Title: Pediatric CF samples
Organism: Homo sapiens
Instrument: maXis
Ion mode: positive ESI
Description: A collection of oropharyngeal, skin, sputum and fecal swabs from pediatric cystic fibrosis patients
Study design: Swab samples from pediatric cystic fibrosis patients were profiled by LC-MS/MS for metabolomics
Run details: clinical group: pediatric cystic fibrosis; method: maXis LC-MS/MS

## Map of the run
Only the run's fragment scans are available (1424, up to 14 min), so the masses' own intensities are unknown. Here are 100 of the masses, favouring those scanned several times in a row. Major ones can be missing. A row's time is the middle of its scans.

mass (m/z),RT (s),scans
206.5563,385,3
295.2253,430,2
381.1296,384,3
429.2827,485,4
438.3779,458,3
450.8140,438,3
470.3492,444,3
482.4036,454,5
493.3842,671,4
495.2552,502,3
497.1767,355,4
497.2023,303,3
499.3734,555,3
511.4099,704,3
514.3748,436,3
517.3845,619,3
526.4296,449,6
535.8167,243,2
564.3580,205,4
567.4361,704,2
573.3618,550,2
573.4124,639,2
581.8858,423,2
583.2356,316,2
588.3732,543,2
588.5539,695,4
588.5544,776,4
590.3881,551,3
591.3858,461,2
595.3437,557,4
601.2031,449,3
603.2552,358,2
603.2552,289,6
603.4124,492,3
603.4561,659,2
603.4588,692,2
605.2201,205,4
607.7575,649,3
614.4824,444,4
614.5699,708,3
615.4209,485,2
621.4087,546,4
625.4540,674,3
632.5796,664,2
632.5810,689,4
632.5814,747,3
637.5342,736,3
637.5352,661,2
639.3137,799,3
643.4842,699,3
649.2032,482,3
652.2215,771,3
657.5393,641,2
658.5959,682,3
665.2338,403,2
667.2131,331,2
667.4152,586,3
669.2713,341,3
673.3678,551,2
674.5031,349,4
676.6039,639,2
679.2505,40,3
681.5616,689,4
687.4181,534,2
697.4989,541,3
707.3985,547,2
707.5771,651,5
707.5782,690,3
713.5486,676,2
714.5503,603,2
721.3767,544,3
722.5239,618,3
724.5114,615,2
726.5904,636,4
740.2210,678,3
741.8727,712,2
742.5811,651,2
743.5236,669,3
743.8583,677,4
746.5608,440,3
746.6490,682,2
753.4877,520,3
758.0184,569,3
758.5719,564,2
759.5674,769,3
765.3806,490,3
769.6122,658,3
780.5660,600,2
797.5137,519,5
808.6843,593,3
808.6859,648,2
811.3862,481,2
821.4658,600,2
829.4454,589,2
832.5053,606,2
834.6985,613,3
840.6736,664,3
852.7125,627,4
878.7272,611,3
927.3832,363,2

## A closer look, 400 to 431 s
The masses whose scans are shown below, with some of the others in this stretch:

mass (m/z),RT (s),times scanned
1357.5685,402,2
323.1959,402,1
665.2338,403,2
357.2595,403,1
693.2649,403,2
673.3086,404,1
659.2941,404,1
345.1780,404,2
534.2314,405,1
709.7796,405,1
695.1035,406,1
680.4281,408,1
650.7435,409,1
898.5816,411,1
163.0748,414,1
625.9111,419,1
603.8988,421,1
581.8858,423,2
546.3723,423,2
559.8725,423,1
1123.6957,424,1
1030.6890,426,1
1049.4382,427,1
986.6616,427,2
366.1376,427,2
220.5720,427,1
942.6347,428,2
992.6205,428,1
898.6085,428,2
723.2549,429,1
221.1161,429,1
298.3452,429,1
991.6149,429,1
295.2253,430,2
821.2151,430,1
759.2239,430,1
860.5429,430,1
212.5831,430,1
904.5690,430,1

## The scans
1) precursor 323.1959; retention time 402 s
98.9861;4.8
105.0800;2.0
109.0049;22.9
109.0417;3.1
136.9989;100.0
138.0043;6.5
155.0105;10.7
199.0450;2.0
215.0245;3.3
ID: Likely formula C15H31O5P ([M+H]+, ion C15H32O5P+). Class: Organic phosphonic acids and derivatives.
Annotated peaks: 109.0049 C2H6O3P+; 136.9989 C3H6O4P+; 155.0105 C3H8O5P+
Structure candidates for C15H31O5P [M+H]+, most likely first: butyl 3-dibutoxyphosphorylpropanoate, CCCCOC(=O)CCP(=O)(OCCCC)OCCCC (49%); other (51%)

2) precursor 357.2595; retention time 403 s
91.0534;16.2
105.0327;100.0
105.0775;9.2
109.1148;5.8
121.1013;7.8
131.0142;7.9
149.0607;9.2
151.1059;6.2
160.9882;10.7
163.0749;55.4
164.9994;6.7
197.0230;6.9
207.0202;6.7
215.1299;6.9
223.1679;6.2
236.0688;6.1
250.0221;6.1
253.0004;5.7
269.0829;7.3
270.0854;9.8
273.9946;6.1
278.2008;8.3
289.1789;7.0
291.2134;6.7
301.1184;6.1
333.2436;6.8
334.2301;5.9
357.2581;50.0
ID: Low-mass fragments fit 121.1013 C9H13+, 91.0534 C7H7+. Formula: undetermined. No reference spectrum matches.

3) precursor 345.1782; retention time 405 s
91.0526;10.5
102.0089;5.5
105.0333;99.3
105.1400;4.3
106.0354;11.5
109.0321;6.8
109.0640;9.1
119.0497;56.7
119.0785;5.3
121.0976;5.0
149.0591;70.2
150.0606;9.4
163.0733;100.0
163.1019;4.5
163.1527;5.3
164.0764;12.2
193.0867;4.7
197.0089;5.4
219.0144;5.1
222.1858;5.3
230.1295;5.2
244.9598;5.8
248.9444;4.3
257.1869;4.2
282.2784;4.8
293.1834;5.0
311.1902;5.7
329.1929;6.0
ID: Comes out with scan 1, and together they fit one molecule, C15H31O5P, as [M+H]+ there and [M+Na]+ here. The ion is then C15H31NaO5P+.
Annotated peaks: 105.0333 C7H5O+; 109.0640 C7H9O+; 119.0497 C8H7O+; 149.0591 C9H9O2+

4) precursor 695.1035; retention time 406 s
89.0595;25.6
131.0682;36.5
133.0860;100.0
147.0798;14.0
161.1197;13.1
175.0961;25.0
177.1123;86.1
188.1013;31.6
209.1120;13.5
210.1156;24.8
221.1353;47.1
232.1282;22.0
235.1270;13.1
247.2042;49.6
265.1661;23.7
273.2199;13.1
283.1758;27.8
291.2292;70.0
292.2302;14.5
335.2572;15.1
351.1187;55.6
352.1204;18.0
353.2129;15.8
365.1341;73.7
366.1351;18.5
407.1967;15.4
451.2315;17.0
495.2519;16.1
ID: Low-mass fragments fit 133.0860 C6H13O3+, 89.0595 C4H9O2+. Formula: undetermined. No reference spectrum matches.

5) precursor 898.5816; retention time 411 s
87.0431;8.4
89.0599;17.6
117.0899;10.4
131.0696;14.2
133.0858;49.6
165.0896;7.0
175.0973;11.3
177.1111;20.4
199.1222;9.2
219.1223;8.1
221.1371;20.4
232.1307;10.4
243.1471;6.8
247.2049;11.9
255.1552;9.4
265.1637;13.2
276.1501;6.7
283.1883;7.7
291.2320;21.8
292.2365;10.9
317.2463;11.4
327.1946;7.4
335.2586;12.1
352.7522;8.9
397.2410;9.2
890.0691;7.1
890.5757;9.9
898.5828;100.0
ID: Low-mass fragments fit 133.0858 C6H13O3+, 89.0599 C4H9O2+, 87.0431 C4H7O2+. Formula: undetermined. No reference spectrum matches.

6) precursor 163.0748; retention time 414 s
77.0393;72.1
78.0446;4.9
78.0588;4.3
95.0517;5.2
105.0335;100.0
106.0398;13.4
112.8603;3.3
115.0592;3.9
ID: Likely formula C10H10O2 ([M+H]+, ion C10H11O2+). A better scan would help confirm this.
Annotated peaks: 77.0393 C6H5+ (loss of C4H6O2); 105.0335 C7H5O+ (loss of C3H6O)
Structure candidates for C10H10O2 [M+H]+, most likely first: Benzoylacetone, CC(=O)CC(=O)c1ccccc1 (27%); 1-(7-methoxycyclohepta-1,3,4,6-tetraen-1-yl)ethanone, COC1=CC=C=CC=C1C(C)=O (11%); other (62%)

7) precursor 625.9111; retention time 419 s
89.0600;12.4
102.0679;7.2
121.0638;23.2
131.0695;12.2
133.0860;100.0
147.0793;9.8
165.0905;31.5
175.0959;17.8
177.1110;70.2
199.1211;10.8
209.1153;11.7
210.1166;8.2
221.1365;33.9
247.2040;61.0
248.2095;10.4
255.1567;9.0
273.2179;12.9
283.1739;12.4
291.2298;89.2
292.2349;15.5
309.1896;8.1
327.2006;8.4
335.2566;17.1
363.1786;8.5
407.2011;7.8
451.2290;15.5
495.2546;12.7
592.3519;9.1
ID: Low-mass fragments fit 133.0860 C6H13O3+, 89.0600 C4H9O2+. Formula: undetermined. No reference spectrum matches.

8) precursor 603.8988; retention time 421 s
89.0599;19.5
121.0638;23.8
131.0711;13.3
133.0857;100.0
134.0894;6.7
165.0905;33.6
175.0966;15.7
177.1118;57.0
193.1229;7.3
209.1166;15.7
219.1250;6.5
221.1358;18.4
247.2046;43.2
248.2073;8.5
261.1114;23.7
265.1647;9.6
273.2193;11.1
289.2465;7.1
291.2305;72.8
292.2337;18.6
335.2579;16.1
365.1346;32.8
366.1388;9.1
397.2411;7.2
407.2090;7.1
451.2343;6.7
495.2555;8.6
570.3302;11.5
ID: Low-mass fragments fit 133.0857 C6H13O3+, 89.0599 C4H9O2+. Formula: undetermined. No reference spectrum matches.

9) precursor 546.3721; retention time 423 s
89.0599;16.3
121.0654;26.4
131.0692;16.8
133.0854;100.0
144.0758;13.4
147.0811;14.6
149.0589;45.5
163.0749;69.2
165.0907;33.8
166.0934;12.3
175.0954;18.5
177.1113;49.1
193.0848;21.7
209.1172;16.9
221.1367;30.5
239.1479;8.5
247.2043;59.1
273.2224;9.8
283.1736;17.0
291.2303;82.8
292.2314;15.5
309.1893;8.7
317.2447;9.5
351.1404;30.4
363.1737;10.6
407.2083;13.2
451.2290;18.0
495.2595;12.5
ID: Low-mass fragments fit 144.0758 C5H10N3O2+, 89.0599 C4H9O2+. Formula: undetermined. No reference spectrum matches.

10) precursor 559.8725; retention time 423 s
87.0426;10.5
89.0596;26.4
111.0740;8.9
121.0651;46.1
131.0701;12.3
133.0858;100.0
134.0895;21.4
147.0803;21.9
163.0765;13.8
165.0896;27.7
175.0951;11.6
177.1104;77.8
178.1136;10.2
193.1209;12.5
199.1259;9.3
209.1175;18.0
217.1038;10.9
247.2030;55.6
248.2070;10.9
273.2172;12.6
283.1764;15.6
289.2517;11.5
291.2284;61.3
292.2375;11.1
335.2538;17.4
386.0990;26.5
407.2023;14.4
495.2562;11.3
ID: Low-mass fragments fit 133.0858 C6H13O3+, 131.0701 C6H11O3+, 121.0651 C8H9O+, 89.0596 C4H9O2+. Formula: undetermined. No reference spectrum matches.

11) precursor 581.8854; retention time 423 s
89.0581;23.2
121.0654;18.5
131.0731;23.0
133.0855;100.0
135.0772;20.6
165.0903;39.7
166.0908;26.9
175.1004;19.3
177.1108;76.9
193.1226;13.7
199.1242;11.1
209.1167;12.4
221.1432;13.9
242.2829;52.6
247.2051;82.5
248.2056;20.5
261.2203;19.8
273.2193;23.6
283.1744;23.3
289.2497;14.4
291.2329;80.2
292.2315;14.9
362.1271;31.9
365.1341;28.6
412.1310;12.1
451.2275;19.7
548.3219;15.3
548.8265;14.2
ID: Low-mass fragments fit 133.0855 C6H13O3+. Formula: undetermined. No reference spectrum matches.

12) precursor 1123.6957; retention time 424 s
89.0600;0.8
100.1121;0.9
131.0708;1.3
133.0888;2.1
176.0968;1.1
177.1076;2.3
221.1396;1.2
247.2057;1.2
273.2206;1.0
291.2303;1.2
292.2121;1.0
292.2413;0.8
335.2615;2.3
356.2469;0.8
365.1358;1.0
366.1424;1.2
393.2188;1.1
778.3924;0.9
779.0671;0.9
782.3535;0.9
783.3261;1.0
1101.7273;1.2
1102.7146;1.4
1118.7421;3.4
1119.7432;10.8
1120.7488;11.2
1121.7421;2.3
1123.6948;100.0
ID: Low-mass fragments fit 100.1121 C6H14N+, 89.0600 C4H9O2+. Formula: undetermined. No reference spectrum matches.

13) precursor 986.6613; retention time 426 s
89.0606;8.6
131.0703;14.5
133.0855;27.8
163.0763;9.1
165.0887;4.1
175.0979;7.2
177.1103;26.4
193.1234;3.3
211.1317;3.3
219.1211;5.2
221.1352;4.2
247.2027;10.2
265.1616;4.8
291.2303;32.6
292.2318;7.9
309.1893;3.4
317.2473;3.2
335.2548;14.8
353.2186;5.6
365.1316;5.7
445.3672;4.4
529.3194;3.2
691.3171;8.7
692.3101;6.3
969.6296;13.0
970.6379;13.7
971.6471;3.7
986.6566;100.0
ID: Best ion formula, uncertain: C49H96NO18+.
Annotated peaks: 131.0703 C6H11O3+; 133.0855 C6H13O3+; 175.0979 C11H13NO+•; 211.1317 C12H19O3+; 219.1211 C10H19O5+; 291.2303 C19H31O2+; 309.1893 C14H29O7+; 317.2473 C21H33O2+; 353.2186 C19H31NO5+•; 365.1316 C29H17+; 445.3672 C29H49O3+; 969.6296 C49H93O18+ (loss of NH3); 986.6566 C49H96NO18+ precursor

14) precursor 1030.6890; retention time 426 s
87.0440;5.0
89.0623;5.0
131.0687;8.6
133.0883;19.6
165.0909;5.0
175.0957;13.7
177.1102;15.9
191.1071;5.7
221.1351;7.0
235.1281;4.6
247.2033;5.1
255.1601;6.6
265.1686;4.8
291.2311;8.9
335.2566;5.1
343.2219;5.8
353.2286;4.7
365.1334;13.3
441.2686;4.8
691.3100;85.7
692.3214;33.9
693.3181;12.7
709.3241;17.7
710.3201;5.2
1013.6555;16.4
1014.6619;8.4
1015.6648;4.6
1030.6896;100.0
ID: Best ion formula, uncertain: C51H100NO19+.

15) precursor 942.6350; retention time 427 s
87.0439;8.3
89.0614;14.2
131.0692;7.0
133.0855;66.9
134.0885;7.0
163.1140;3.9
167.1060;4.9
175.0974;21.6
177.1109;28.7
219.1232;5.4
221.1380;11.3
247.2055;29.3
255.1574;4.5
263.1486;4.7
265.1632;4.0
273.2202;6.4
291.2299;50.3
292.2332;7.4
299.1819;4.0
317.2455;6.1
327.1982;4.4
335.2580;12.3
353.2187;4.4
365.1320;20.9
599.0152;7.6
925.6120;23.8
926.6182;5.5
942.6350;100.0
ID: Best ion formula, uncertain: C47H92NO17+.
Annotated peaks: 87.0439 C4H7O2+; 131.0692 C6H11O3+; 133.0855 C6H13O3+; 167.1060 C10H15O2+; 177.1109 C8H17O4+; 219.1232 C10H19O5+; 221.1380 C10H21O5+; 247.2055 C17H27O+; 255.1574 C14H23O4+; 263.1486 C12H23O6+; 265.1632 C12H25O6+; 273.2202 C19H29O+; 291.2299 C19H31O2+; 317.2455 C21H33O2+; 335.2580 C21H35O3+; 365.1320 C29H17+; 942.6350 C47H92NO17+ precursor
Structure candidates for C47H88O17 [M+NH4]+, most likely first: CCCCCCCCCc1ccc(OCCOCCOCCOCCOCCOCCOCCOCCOCCOCCOCCOCCOCCOCCOCCOCCO)cc1 (37%); other (63%)

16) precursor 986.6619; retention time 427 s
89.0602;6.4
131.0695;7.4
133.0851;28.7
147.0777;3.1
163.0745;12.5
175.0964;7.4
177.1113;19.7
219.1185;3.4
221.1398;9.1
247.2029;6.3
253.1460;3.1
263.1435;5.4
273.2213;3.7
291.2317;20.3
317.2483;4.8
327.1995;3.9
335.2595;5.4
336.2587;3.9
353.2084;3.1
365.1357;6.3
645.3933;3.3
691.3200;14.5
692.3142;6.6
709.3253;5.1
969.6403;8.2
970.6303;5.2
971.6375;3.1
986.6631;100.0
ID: Best ion formula, uncertain: C49H96NO18+.
Annotated peaks: 89.0602 C4H9O2+; 131.0695 C6H11O3+; 133.0851 C6H13O3+; 163.0745 C10H11O2+; 175.0964 C8H15O4+; 177.1113 C8H17O4+; 221.1398 C13H19NO2+•; 253.1460 C17H19NO+•; 263.1435 C19H19O+; 273.2213 C19H29O+; 291.2317 C19H31O2+; 317.2483 C21H33O2+; 327.1995 C14H31O8+; 335.2595 C24H33N+•; 353.2084 C23H29O3+; 365.1357 C22H21O5+; 970.6303 C48H92NO18+ (loss of CH4); 986.6631 C49H96NO18+ precursor

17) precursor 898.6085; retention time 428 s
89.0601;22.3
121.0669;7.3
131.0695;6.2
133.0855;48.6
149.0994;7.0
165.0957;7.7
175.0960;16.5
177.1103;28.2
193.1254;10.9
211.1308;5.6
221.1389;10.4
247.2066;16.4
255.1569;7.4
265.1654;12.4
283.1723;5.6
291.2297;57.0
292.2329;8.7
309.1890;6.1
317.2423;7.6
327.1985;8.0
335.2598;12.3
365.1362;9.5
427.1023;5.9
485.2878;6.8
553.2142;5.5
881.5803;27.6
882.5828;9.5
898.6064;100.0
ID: Best ion formula, uncertain: C45H88NO16+. A better scan would help confirm this.
Annotated peaks: 89.0601 C4H9O2+; 131.0695 C6H11O3+; 133.0855 C6H13O3+; 175.0960 C8H15O4+; 221.1389 C10H21O5+; 265.1654 C15H23NO3+•; 291.2297 C19H31O2+; 309.1890 C14H29O7+; 327.1985 C24H25N+•; 335.2598 C24H33N+•; 365.1362 C22H21O5+; 485.2878 C29H41O6+; 881.5803 C45H85O16+ (loss of NH3); 898.6064 C45H88NO16+ precursor

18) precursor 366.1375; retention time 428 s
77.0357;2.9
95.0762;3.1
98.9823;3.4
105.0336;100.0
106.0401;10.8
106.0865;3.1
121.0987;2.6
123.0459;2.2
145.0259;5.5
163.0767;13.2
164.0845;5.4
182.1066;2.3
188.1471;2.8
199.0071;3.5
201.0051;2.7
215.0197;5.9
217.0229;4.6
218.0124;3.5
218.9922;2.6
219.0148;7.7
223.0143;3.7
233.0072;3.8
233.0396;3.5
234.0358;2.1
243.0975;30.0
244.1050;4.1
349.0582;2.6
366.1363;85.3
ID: Best ion formula, uncertain: C14H24NO10+. May be an in-source fragment.
Annotated peaks: 105.0336 C7H5O+; 106.0401 C7H6O+•; 366.1363 C14H24NO10+ precursor

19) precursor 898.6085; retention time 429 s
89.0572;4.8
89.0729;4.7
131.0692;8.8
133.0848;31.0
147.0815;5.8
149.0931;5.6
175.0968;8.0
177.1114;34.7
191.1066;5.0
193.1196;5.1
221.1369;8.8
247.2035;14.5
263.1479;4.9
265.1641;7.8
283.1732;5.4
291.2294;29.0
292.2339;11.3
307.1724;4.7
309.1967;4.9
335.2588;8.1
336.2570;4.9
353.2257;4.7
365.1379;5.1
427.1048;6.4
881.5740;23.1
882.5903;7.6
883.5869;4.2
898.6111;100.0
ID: Tentatively CCCCCCCCCc1ccc(OCCOCCOCCOCCOCCOCCOCCOCCOCCOCCOCCOCCOCCOCCOCCO)cc1 (C45H84O16, [M+NH4]+). A better scan would help confirm this.
Annotated peaks: 131.0692 C6H11O3+; 133.0848 C6H13O3+; 175.0968 C8H15O4+; 177.1114 C8H17O4+; 191.1066 C12H15O2+; 221.1369 C10H21O5+; 263.1479 C12H23O6+; 265.1641 C12H25O6+; 283.1732 C12H27O7+; 335.2588 C21H35O3+; 353.2257 C27H29+; 365.1379 C22H21O5+; 898.6111 C45H88NO16+ precursor
Structure candidates for C45H84O16 [M+NH4]+, most likely first: CCCCCCCCCc1ccc(OCCOCCOCCOCCOCCOCCOCCOCCOCCOCCOCCOCCOCCOCCOCCO)cc1 (62%); other (38%)

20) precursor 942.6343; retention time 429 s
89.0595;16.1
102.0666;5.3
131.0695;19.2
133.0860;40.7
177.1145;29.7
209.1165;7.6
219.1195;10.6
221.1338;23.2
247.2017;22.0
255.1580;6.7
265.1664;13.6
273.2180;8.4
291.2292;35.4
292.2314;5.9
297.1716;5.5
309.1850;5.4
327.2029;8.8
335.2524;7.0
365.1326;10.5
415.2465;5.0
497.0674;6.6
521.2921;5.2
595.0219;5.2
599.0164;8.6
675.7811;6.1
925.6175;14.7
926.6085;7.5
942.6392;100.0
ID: Best ion formula, uncertain: C47H92NO17+.

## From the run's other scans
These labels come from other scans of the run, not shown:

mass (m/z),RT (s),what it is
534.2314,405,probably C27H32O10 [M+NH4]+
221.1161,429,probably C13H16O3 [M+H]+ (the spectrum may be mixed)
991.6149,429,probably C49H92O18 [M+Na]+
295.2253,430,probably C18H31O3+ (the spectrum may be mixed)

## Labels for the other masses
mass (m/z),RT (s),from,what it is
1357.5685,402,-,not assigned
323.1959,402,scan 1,probably C15H31O5P [M+H]+
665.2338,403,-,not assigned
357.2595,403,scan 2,not assigned
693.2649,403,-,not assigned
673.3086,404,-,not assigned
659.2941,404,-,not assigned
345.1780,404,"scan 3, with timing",probably [M+Na]+ of the molecule that gives 323.1959 (C15H31O5P)
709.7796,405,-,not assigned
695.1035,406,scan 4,not assigned
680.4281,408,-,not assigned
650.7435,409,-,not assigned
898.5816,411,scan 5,not assigned
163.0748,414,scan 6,probably C10H10O2 [M+H]+
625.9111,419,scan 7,not assigned
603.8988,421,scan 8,not assigned
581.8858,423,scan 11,not assigned
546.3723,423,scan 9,not assigned
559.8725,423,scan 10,not assigned
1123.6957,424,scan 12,not assigned
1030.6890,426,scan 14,tentatively C51H100NO19+
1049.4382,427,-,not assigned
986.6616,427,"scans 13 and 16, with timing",probably [M+NH4]+ of the molecule that gives 991.6149 (C49H92O18)
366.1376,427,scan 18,tentatively C14H24NO10+
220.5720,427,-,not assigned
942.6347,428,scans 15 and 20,tentatively C47H92NO17+
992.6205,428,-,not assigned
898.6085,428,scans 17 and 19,"tentatively CCCCCCCCCc1ccc(OCCOCCOCCOCCOCCOCCOCCOCCOCCOCCOCCOCCOCCOCCOCCO)cc1, C45H84O16 [M+NH4]+, usually a lab contaminant"
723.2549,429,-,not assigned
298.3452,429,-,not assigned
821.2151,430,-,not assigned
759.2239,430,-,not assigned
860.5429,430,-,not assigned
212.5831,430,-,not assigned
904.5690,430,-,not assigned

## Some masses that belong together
- At 402 s, 2 masses probably come from one molecule, C15H31O5P: 323.1959 [M+H]+ and 345.1780 [M+Na]+.
- At 429 s, 2 masses probably come from one molecule, C49H92O18: 991.6149 [M+Na]+ and 986.6616 [M+NH4]+.